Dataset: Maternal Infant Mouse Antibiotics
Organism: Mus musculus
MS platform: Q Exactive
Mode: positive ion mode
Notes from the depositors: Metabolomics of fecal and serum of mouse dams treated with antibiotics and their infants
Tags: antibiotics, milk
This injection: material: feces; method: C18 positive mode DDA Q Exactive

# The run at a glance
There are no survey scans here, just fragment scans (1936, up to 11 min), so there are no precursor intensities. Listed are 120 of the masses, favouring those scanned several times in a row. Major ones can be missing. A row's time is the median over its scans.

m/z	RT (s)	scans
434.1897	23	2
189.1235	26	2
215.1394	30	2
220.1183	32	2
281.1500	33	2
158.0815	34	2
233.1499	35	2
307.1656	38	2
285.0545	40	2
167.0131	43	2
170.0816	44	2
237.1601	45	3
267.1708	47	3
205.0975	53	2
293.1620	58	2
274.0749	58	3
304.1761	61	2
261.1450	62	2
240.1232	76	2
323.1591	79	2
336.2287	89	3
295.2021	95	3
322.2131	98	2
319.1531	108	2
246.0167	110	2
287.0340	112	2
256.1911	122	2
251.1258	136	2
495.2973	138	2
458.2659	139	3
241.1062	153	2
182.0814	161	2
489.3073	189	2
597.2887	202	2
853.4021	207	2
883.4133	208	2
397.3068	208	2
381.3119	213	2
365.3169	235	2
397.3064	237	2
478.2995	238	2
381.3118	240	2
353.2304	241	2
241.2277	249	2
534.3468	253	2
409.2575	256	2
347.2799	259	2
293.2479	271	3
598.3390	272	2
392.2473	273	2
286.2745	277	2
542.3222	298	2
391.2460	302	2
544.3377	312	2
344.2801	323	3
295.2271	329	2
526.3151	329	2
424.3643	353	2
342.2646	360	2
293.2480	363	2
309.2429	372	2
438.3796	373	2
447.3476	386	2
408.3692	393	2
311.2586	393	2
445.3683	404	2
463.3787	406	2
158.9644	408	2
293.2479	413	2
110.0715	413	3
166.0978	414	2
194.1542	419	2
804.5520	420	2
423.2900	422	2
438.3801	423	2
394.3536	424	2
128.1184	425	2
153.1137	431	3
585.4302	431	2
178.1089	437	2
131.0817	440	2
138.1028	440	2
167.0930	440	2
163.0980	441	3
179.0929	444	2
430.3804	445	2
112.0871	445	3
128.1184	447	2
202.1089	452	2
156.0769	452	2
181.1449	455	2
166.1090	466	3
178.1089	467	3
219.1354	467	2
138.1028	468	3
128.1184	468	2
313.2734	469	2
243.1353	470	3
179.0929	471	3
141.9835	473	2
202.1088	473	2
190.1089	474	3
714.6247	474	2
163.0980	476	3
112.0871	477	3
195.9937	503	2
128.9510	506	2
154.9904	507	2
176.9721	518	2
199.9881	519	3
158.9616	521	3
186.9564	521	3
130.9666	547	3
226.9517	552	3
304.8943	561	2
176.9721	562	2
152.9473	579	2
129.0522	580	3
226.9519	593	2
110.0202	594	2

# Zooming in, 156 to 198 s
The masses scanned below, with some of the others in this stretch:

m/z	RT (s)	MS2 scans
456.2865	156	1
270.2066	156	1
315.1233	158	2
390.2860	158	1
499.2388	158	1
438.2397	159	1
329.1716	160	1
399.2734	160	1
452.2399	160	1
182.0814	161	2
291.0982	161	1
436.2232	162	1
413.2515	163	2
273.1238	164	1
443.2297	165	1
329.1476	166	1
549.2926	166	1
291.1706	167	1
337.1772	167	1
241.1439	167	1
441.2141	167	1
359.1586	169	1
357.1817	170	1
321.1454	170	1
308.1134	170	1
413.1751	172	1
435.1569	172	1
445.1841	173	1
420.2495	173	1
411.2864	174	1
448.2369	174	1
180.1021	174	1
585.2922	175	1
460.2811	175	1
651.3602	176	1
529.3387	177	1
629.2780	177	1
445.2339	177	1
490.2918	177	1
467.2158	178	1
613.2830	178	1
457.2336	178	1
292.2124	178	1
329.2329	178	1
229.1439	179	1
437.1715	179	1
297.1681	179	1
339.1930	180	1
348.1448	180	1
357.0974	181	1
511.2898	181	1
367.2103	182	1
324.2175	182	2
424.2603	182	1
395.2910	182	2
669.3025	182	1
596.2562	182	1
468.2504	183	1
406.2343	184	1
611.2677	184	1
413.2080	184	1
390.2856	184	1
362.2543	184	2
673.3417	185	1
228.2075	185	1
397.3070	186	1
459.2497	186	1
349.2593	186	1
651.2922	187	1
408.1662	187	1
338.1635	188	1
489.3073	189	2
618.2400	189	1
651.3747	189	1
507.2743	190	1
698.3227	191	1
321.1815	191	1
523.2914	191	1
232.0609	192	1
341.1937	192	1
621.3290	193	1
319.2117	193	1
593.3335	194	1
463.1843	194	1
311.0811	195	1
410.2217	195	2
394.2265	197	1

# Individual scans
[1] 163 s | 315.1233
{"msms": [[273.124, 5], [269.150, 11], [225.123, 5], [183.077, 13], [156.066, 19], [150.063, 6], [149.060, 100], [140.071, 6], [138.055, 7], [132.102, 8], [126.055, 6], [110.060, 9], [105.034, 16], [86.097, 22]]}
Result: Fragments with one fitting formula: 156.066 C7H10NO3+, 140.071 C7H10NO2+, 138.055 C7H8NO2+, 132.102 C6H14NO2+, 126.055 C6H8NO2+, 110.060 C6H8NO+, 86.097 C5H12N+. Commonly read as 86.097 (leucine or isoleucine immonium), though other structures fit. No confident formula. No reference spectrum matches.

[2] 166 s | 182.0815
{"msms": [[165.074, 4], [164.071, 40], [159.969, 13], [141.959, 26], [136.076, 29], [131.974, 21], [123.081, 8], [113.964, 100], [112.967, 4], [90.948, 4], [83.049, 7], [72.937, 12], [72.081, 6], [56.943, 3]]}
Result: Best ion formula, uncertain: C9H12NO3+. Much of the strong signal is not assigned to this ion.

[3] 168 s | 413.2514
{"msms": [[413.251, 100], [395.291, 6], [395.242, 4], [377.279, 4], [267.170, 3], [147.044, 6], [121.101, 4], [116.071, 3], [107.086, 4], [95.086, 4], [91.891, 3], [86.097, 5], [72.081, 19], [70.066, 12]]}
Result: Mass differences fit H2O to 395.242. Fragments with one fitting formula: 116.071 C5H10NO2+, 107.086 C8H11+, 95.086 C7H11+, 86.097 C5H12N+, 72.081 C4H10N+, 70.066 C4H8N+. Commonly read as 86.097 (leucine or isoleucine immonium), 70.066 (proline immonium), though other structures fit. No confident formula. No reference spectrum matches.

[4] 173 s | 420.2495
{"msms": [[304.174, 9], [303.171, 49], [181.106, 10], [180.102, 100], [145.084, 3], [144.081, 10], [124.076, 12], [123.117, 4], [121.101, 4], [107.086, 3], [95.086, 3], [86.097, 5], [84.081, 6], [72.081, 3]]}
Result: Fragments with one fitting formula: 144.081 C10H10N+, 124.076 C7H10NO+, 84.081 C5H10N+. Formula candidates: C22H34N3O5+, score 0.42; C18H40NNaO6P+, score 0.12. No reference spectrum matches.

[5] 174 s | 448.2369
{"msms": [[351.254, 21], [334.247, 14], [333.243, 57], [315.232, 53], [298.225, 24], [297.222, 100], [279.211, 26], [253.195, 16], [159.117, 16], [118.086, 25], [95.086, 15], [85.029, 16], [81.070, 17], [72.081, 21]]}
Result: Fragments with one fitting formula: 159.117 C12H15+, 118.086 C5H12NO2+, 95.086 C7H11+, 85.029 C4H5O2+, 81.070 C6H9+, 72.081 C4H10N+. No confident formula. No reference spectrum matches.

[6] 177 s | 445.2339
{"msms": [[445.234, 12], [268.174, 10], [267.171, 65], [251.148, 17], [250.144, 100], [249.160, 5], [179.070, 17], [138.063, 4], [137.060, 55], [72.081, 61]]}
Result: [M+H]+ of C24H32N2O6; best candidate, uncertain: JBIR-94, COc1cc(CCC(=O)NCCCCNC(=O)CCc2ccc(O)c(OC)c2)ccc1O. Estimated probability 0.70.
Fragment ions:
  445.234 = C24H33N2O6+ (precursor)
  267.171 = C14H23N2O3+
  250.144 = C14H20NO3+
  249.160 = C14H21N2O2+
  179.070 = C10H11O3+
  137.060 = C8H9O2+
  72.081 = C4H10N+
Ranked candidates for C24H32N2O6 [M+H]+:
  70% JBIR-94, COc1cc(CCC(=O)NCCCCNC(=O)CCc2ccc(O)c(OC)c2)ccc1O
  30% not listed

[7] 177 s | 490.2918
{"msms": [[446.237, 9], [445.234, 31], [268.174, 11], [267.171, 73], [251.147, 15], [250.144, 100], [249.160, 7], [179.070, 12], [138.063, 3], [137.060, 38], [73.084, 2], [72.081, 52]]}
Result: Best ion formula, uncertain: C26H40N3O6+. Estimated probability 0.55.
Fragment ions:
  445.234 = C24H33N2O6+
  267.171 = C14H23N2O3+
  250.144 = C14H20NO3+
  249.160 = C14H21N2O2+
  179.070 = C10H11O3+
  137.060 = C8H9O2+
  72.081 = C4H10N+

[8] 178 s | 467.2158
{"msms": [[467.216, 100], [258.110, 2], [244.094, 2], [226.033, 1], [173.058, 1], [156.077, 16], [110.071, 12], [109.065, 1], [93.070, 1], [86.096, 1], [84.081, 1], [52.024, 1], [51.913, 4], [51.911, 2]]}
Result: Elutes with scan 6, and the two masses fit one molecule, C24H32N2O6, as [M+H]+ there and [M+Na]+ here. The ion is then C24H32N2NaO6+.

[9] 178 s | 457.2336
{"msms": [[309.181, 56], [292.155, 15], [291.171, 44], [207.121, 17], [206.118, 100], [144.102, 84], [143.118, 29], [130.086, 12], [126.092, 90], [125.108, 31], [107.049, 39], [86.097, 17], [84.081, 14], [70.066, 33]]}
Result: Best ion formula, uncertain: C25H33N2O6+. Estimated probability 0.50.
Fragment ions:
  309.181 = C16H25N2O4+
  292.155 = C16H22NO4+
  291.171 = C16H23N2O3+
  206.118 = C12H16NO2+
  144.102 = C7H14NO2+
  143.118 = C7H15N2O+
  130.086 = C6H12NO2+
  126.092 = C7H12NO+
  125.108 = C7H13N2+
  107.049 = C7H7O+
  86.097 = C5H12N+
  84.081 = C5H10N+
  70.066 = C4H8N+
Ranked candidates for C25H32N2O6 [M+H]+:
  12% O=C(O)CCCN(CCCNC(=O)CCc1ccc(O)cc1)C(=O)CCc1ccc(O)cc1 (in silico)
  88% not listed

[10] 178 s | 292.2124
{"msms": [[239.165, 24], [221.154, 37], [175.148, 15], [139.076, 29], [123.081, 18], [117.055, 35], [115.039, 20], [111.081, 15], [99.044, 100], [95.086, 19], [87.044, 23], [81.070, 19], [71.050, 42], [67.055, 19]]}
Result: Tentatively the lipid FA 14:1;O3 (C14H26O5, [M+NH4]+). Estimated probability 0.72.
Fragment ions:
  239.165 = C14H23O3+
  221.154 = C14H21O2+
  175.148 = C13H19+
  139.076 = C8H11O2+
  123.081 = C8H11O+
  117.055 = C5H9O3+
  115.039 = C5H7O3+
  111.081 = C7H11O+
  99.044 = C5H7O2+
  95.086 = C7H11+
  87.044 = C4H7O2+
  81.070 = C6H9+
  71.050 = C4H7O+
  67.055 = C5H7+

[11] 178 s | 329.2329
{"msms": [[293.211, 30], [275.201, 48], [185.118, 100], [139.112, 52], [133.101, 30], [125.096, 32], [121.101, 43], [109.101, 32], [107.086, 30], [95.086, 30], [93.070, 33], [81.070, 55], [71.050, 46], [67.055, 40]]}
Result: Mass differences fit 2 H2O to 293.211, 3 H2O to 275.201. Fragments with one fitting formula: 139.112 C9H15O+, 125.096 C8H13O+, 109.101 C8H13+, 107.086 C8H11+, 95.086 C7H11+, 93.070 C7H9+, 81.070 C6H9+, 71.050 C4H7O+, 67.055 C5H7+. No confident formula. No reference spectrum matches.

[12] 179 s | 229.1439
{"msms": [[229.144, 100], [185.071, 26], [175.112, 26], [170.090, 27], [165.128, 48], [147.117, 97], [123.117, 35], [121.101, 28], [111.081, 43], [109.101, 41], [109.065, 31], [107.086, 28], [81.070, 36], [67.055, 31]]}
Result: Tentatively the lipid FA 12:2;O2 (C12H20O4, [M+H]+). Estimated probability 0.64.
Fragment ions:
  229.144 = C12H21O4+ (precursor)
  175.112 = C12H15O+
  165.128 = C11H17O+
  147.117 = C11H15+
  123.117 = C9H15+
  111.081 = C7H11O+
  109.101 = C8H13+
  109.065 = C7H9O+
  107.086 = C8H11+
  81.070 = C6H9+
  67.055 = C5H7+

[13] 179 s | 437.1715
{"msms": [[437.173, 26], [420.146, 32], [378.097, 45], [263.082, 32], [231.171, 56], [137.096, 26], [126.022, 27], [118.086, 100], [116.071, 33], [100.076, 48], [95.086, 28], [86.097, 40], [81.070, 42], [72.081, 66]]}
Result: Mass differences fit NH3 to 420.146, C3H9N to 378.097. Formula candidates: C24H25N2O6+, score 0.88; C16H29N4O8S+, score 0.12. Top candidate: [M+H]+ of C24H24N2O6. Assuming C24H25N2O6+: peaks explained: 420.146 C24H22NO6+, 378.097 C21H16NO6+, 263.082 C16H11N2O2+, 137.096 C9H13O+, 118.086 C5H12NO2+, 116.071 C5H10NO2+, 100.076 C5H10NO+, 95.086 C7H11+, 86.097 C5H12N+, 81.070 C6H9+, 72.081 C4H10N+. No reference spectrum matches.

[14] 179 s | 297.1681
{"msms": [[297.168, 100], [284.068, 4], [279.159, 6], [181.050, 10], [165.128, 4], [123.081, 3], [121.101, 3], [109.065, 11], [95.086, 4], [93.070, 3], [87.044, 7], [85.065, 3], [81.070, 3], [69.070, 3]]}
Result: Elutes with scan 10, and together they fit one molecule, C14H26O5, as [M+NH4]+ there and [M+Na]+ here. From this scan alone: Mass differences fit H2O to 279.159. Fragments with one fitting formula: 165.128 C11H17O+, 123.081 C8H11O+, 109.065 C7H9O+, 95.086 C7H11+, 93.070 C7H9+, 87.044 C4H7O2+, 85.065 C5H9O+, 81.070 C6H9+, 69.070 C5H9+. No confident formula. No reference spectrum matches.

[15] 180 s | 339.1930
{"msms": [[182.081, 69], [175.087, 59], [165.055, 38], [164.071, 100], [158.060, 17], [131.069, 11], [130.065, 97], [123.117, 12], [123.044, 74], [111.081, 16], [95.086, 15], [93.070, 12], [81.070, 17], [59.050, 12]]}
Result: Best ion formula, uncertain: C20H28NaO3+. Another ion of the same compound would help confirm this. Much of the strong signal is not assigned to this ion.

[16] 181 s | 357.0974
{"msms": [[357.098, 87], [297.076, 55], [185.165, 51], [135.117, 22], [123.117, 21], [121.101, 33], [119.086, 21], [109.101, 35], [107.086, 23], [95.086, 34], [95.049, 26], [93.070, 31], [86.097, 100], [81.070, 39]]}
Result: Mass differences fit C2H4O2 to 297.076. Fragments with one fitting formula: 135.117 C10H15+, 123.117 C9H15+, 119.086 C9H11+, 109.101 C8H13+, 107.086 C8H11+, 95.086 C7H11+, 95.049 C6H7O+, 93.070 C7H9+, 86.097 C5H12N+, 81.070 C6H9+. Commonly read as 86.097 (leucine or isoleucine immonium), though other structures fit. No confident formula. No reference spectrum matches.

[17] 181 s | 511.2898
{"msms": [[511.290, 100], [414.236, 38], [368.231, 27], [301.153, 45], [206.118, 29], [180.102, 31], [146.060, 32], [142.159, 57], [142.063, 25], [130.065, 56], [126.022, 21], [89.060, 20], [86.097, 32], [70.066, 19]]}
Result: Likely formula C26H40N4O5 ([M+Na]+, ion C26H40N4NaO5+). A better scan would help confirm this. Estimated probability 0.93.
Fragment ions:
  511.290 = C26H40N4NaO5+ (precursor)
  368.231 = C20H31N3NaO2+
  301.153 = C15H22N2NaO3+
  206.118 = C12H16NO2+
  180.102 = C10H14NO2+
  146.060 = C9H8NO+
  142.159 = C9H20N+
  142.063 = C8H9NNa+
  130.065 = C9H8N+
  86.097 = C5H12N+
  70.066 = C4H8N+

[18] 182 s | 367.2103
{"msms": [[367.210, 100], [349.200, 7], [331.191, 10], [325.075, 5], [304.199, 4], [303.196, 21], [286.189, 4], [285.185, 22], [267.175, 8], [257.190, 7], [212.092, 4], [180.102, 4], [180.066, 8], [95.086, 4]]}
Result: Mass differences fit H2O to 349.200. Fragments with one fitting formula: 95.086 C7H11+. No confident formula. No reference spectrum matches.

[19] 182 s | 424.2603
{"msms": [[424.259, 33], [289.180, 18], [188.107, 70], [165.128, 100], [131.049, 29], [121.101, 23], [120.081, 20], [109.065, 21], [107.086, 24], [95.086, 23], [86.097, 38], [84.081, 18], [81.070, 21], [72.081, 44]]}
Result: Likely formula C25H33N3O3 ([M+H]+, ion C25H34N3O3+). A better scan would help confirm this. Estimated probability 0.86.
Fragment ions:
  424.259 = C25H34N3O3+ (precursor)
  289.180 = C18H25O3+
  188.107 = C12H14NO+
  165.128 = C11H17O+
  131.049 = C9H7O+
  120.081 = C8H10N+
  109.065 = C7H9O+
  107.086 = C8H11+
  95.086 = C7H11+
  86.097 = C5H12N+
  84.081 = C5H10N+
  81.070 = C6H9+
  72.081 = C4H10N+

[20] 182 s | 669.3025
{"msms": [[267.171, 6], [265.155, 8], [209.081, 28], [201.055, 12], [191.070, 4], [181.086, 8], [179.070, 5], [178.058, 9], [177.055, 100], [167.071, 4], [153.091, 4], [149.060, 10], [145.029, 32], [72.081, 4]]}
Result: Best ion formula, uncertain: C35H45N2O11+. Estimated probability 0.78.
Fragment ions:
  267.171 = C14H23N2O3+
  265.155 = C14H21N2O3+
  209.081 = C11H13O4+
  201.055 = C12H9O3+
  181.086 = C10H13O3+
  179.070 = C10H11O3+
  177.055 = C10H9O3+
  167.071 = C9H11O3+
  149.060 = C9H9O2+
  145.029 = C9H5O2+

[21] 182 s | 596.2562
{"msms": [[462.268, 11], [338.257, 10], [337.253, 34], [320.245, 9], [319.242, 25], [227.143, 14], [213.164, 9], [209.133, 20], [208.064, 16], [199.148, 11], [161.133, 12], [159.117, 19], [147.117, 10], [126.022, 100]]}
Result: Likely formula C26H45NO10S2 ([M+H]+, ion C26H46NO10S2+). Estimated probability 0.97.
Fragment ions:
  337.253 = C24H33O+
  319.242 = C24H31+
  227.143 = C16H19O+
  213.164 = C16H21+
  209.133 = C16H17+
  208.064 = C7H14NO4S+
  199.148 = C15H19+
  161.133 = C12H17+
  159.117 = C12H15+
  147.117 = C11H15+
  126.022 = C2H8NO3S+
Ranked candidates for C26H45NO10S2 [M+H]+:
  10% CC(CCC(=O)NCCS(=O)(=O)O)C1CCC2C3C(OS(=O)(=O)O)CC4CC(O)CCC4(C)C3CC(O)C12C
  7% 3-Sulfocholyltaurine, CC(CCC(=O)NCCS(=O)(=O)O)C1CCC2C3C(O)CC4CC(OS(=O)(=O)O)CCC4(C)C3CC(O)C12C
  83% not listed

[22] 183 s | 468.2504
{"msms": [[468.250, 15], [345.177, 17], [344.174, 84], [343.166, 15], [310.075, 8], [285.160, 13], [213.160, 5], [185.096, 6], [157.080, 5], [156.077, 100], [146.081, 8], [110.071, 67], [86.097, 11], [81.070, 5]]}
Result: Best ion formula, uncertain: C26H34N3O5+. The call may need more than this one scan. Estimated probability 0.54.
Fragment ions:
  468.250 = C26H34N3O5+ (precursor)
  344.174 = C19H24N2O4+•
  343.166 = C19H23N2O4+
  285.160 = C17H21N2O2+
  213.160 = C11H21N2O2+
  185.096 = C13H13O+
  156.077 = C6H10N3O2+
  146.081 = C6H12NO3+
  110.071 = C5H8N3+
  86.097 = C5H12N+
  81.070 = C6H9+

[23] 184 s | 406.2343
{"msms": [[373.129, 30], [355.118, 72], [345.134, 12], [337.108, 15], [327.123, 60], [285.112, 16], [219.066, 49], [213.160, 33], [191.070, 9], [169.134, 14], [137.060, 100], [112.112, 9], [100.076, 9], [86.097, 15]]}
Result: Likely formula C21H31N3O5 ([M+H]+, ion C21H32N3O5+). A better scan would help confirm this. Estimated probability 0.72.
Fragment ions:
  219.066 = C12H11O4+
  213.160 = C11H21N2O2+
  191.070 = C11H11O3+
  169.134 = C9H17N2O+
  137.060 = C8H9O2+
  112.112 = C7H14N+
  100.076 = C5H10NO+
  86.097 = C5H12N+

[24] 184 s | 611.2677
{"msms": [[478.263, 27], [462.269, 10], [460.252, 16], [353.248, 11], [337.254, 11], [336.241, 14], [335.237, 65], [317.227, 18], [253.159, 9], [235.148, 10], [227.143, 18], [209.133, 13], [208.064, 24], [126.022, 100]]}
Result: Likely formula C26H43NO10S2 ([M+NH4]+, ion C26H47N2O10S2+). Estimated probability 0.82.
Fragment ions:
  337.254 = C24H33O+
  227.143 = C16H19O+
  208.064 = C7H14NO4S+
  126.022 = C2H8NO3S+

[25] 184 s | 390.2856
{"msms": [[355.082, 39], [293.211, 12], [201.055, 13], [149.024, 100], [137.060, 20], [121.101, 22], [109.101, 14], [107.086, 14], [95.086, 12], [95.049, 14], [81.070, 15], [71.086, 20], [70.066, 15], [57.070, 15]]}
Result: Likely formula C20H36O6 ([M+NH4]+, ion C20H40NO6+). Estimated probability 0.82.
Fragment ions:
  293.211 = C18H29O3+
  149.024 = C8H5O3+
  137.060 = C8H9O2+
  109.101 = C8H13+
  107.086 = C8H11+
  95.086 = C7H11+
  95.049 = C6H7O+
  81.070 = C6H9+
  71.086 = C5H11+
  57.070 = C4H9+

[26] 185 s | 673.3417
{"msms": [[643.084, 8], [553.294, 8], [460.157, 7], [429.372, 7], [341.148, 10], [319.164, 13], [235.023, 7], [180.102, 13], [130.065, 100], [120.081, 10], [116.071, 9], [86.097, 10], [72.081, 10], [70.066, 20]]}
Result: Fragments with one fitting formula: 130.065 C9H8N+, 120.081 C8H10N+, 116.071 C5H10NO2+, 86.097 C5H12N+, 72.081 C4H10N+, 70.066 C4H8N+. Commonly read as 130.065 (indole methylene), 70.066 (proline immonium), though other structures fit. No confident formula. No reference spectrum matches.

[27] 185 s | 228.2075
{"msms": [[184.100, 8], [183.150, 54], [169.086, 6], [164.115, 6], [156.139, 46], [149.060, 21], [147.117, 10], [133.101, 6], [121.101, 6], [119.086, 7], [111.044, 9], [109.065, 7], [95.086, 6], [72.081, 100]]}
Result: Best ion formula, uncertain: C12H26N3O+. A better scan would help confirm this. Estimated probability 0.90.
Fragment ions:
  183.150 = C10H19N2O+
  156.139 = C9H18NO+
  119.086 = C9H11+
  109.065 = C7H9O+
  95.086 = C7H11+
  72.081 = C4H10N+

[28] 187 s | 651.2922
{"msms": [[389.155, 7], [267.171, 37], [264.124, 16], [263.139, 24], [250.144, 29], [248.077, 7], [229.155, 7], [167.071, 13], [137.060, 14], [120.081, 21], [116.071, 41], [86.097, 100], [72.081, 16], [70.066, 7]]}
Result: Best ion formula, uncertain: C35H43N2O10+. Another ion of the same compound would help confirm this. Estimated probability 0.76.
Fragment ions:
  267.171 = C14H23N2O3+
  264.124 = C14H18NO4+
  263.139 = C14H19N2O3+
  250.144 = C14H20NO3+
  248.077 = C9H14NO7+
  229.155 = C11H21N2O3+
  167.071 = C9H11O3+
  137.060 = C8H9O2+
  120.081 = C8H10N+
  116.071 = C5H10NO2+
  86.097 = C5H12N+
  72.081 = C4H10N+
  70.066 = C4H8N+

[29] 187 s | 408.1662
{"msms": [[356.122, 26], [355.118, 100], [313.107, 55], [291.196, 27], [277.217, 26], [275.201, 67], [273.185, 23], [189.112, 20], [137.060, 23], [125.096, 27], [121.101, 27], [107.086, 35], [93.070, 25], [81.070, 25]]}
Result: Likely formula C20H22O8 ([M+NH4]+, ion C20H26NO8+). Estimated probability 0.84.
Fragment ions:
  355.118 = C20H19O6+
  313.107 = C18H17O5+
  273.185 = C18H25O2+
  189.112 = C9H17O4+
  137.060 = C8H9O2+
  125.096 = C8H13O+
  107.086 = C8H11+
  93.070 = C7H9+
  81.070 = C6H9+

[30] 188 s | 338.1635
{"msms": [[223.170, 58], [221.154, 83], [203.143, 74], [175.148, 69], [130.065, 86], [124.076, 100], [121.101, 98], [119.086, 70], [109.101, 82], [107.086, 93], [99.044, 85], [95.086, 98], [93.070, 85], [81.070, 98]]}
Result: Best ion formula, uncertain: C14H28NO6S+. The call may need more than this one scan. Estimated probability 0.68.
Fragment ions:
  175.148 = C13H19+
  130.065 = C9H8N+
  124.076 = C7H10NO+
  119.086 = C9H11+
  109.101 = C8H13+
  107.086 = C8H11+
  99.044 = C5H7O2+
  95.086 = C7H11+
  93.070 = C7H9+
  81.070 = C6H9+
Ranked candidates for C14H27NO6S [M+H]+:
  11% O=C(O)CCCCCCCCCCC(=O)NCCS(=O)(=O)O (in silico)
  89% not listed

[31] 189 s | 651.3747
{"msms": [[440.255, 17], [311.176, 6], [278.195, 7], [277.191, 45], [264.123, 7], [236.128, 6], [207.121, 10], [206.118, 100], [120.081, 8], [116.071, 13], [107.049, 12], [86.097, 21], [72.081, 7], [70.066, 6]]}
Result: Fragments with one fitting formula: 120.081 C8H10N+, 116.071 C5H10NO2+, 107.049 C7H7O+, 86.097 C5H12N+, 72.081 C4H10N+, 70.066 C4H8N+. Commonly read as 86.097 (leucine or isoleucine immonium), though other structures fit. No confident formula. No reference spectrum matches.

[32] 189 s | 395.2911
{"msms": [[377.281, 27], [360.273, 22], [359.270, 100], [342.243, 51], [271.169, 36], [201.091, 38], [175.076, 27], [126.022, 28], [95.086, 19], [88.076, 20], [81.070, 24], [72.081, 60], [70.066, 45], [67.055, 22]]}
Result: Likely formula C22H38N2O4 ([M+H]+, ion C22H39N2O4+). Estimated probability 0.73.
Fragment ions:
  377.281 = C22H37N2O3+
  359.270 = C22H35N2O2+
  342.243 = C22H32NO2+
  201.091 = C13H13O2+
  175.076 = C11H11O2+
  95.086 = C7H11+
  88.076 = C4H10NO+
  81.070 = C6H9+
  72.081 = C4H10N+
  70.066 = C4H8N+
  67.055 = C5H7+

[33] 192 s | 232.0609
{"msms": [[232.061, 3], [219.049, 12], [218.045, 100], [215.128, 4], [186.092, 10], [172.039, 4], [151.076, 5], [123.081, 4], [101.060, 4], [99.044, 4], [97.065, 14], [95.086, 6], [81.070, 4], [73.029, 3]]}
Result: Best ion formula, uncertain: C12H10NO4+. Estimated probability 0.55.
Fragment ions:
  232.061 = C12H10NO4+ (precursor)
  218.045 = C11H8NO4+
  172.039 = C10H6NO2+

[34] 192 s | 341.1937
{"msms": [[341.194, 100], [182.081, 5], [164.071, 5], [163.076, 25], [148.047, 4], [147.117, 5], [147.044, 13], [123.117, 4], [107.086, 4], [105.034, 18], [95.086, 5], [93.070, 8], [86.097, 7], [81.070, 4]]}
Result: Fragments with one fitting formula: 147.117 C11H15+, 123.117 C9H15+, 107.086 C8H11+, 95.086 C7H11+, 93.070 C7H9+, 86.097 C5H12N+, 81.070 C6H9+. Commonly read as 86.097 (leucine or isoleucine immonium), though other structures fit. No confident formula. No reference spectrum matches.

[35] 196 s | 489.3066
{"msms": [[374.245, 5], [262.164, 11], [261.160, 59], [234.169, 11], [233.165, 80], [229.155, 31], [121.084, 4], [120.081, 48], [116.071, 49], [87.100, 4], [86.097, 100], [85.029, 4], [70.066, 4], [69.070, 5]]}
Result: Likely formula C26H40N4O5 ([M+H]+, ion C26H41N4O5+). Estimated probability 0.98.
Fragment ions:
  374.245 = C21H32N3O3+
  261.160 = C15H21N2O2+
  233.165 = C14H21N2O+
  229.155 = C11H21N2O3+
  120.081 = C8H10N+
  116.071 = C5H10NO2+
  86.097 = C5H12N+
  85.029 = C4H5O2+
  70.066 = C4H8N+
  69.070 = C5H9+
Ranked candidates for C26H40N4O5 [M+H]+:
  9% CCC(C)C(N)C(=O)NC(Cc1ccccc1)C(=O)NC(C(=O)N1CCCC1C(=O)O)C(C)CC (in silico)
  3% CCC(C)C(N)C(=O)NC(Cc1ccccc1)C(=O)NC(CC(C)C)C(=O)N1CCCC1C(=O)O (in silico)
  3% CCC(C)C(NC(=O)C(Cc1ccccc1)NC(=O)C(N)CC(C)C)C(=O)N1CCCC1C(=O)O (in silico)
  85% not listed

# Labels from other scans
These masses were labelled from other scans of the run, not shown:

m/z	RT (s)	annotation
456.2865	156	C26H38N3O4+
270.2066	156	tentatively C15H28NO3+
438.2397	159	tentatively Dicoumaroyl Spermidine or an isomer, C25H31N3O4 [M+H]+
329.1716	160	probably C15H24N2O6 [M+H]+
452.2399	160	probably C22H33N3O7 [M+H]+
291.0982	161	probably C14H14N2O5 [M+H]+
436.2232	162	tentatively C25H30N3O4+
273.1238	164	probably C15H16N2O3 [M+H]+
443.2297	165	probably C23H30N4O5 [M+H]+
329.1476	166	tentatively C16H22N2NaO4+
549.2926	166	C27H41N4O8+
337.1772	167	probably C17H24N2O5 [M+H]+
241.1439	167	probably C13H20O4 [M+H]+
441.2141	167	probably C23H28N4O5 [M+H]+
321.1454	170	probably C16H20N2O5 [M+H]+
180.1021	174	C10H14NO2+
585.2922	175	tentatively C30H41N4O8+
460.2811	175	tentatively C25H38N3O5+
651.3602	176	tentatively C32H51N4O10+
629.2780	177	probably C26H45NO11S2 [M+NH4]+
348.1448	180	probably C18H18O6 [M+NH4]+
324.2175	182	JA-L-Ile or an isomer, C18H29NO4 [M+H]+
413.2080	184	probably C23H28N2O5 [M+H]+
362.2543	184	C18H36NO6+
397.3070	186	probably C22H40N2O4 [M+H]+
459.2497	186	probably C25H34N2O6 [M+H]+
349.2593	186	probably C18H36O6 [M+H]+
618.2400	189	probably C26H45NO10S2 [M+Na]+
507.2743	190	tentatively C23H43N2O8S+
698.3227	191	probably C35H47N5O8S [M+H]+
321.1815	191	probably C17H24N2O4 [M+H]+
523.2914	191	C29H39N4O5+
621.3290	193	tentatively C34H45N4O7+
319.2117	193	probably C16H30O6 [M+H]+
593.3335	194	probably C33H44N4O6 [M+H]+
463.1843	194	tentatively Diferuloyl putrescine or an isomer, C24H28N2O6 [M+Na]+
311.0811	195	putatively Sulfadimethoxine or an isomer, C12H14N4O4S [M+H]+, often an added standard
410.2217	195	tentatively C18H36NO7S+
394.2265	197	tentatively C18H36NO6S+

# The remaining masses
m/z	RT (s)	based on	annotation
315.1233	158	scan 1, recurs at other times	unknown (perhaps background, or a peak's tail)
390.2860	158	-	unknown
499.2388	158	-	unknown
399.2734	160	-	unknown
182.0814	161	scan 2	tentatively C9H12NO3+ (the spectrum may be mixed)
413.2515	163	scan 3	unknown
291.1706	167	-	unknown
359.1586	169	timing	probably [M+Na]+ of the molecule that gives 337.1772 (C17H24N2O5)
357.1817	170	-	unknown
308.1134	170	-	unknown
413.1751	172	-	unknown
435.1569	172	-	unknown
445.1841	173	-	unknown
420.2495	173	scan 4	unknown
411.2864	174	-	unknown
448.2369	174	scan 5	unknown
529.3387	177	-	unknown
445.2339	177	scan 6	tentatively JBIR-94, C24H32N2O6 [M+H]+
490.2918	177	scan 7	tentatively C26H40N3O6+
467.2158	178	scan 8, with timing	probably [M+Na]+ of the molecule that gives 445.2339 (tentatively JBIR-94)
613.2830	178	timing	probably [M+NH4]+ of the molecule that gives 596.2562 (C26H45NO10S2)
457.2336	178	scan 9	tentatively C25H33N2O6+
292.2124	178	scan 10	tentatively FA 14:1;O3, C14H26O5 [M+NH4]+
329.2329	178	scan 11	unknown
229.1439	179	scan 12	tentatively FA 12:2;O2, C12H20O4 [M+H]+
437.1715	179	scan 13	unknown
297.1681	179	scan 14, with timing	probably [M+Na]+ of the molecule that gives 292.2124 (tentatively FA 14:1;O3)
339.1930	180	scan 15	tentatively C20H28NaO3+ (the spectrum may be mixed)
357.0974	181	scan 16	unknown
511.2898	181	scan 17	probably C26H40N4O5 [M+Na]+
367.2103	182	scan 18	unknown
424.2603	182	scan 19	probably C25H33N3O3 [M+H]+
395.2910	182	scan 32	probably C22H38N2O4 [M+H]+
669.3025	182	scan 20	tentatively C35H45N2O11+
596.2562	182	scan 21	probably C26H45NO10S2 [M+H]+
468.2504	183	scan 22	tentatively C26H34N3O5+
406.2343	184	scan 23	probably C21H31N3O5 [M+H]+
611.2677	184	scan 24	probably C26H43NO10S2 [M+NH4]+
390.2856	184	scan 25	probably C20H36O6 [M+NH4]+
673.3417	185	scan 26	unknown
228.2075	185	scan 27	tentatively C12H26N3O+
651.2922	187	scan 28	tentatively C35H43N2O10+
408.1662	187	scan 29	probably C20H22O8 [M+NH4]+
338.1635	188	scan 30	tentatively C14H28NO6S+
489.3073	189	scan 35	probably C26H40N4O5 [M+H]+
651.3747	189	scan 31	unknown
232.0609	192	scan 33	tentatively C12H10NO4+
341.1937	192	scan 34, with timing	probably [M+Na]+ of the molecule that gives 319.2117 (C16H30O6)

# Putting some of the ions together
- At 167 s, 2 masses probably come from one molecule, C17H24N2O5: 337.1772 [M+H]+ and 359.1586 [M+Na]+.
- At 177 s, 2 masses probably come from one molecule, tentatively JBIR-94 (C24H32N2O6): 445.2339 [M+H]+ and 467.2158 [M+Na]+.
- At 178 s, 2 masses probably come from one molecule, tentatively FA 14:1;O3 (C14H26O5): 292.2124 [M+NH4]+ and 297.1681 [M+Na]+.
- At 182 s, 2 masses probably come from one molecule, C26H45NO10S2: 596.2562 [M+H]+ and 613.2830 [M+NH4]+.
- At 193 s, 2 masses probably come from one molecule, C16H30O6: 319.2117 [M+H]+ and 341.1937 [M+Na]+.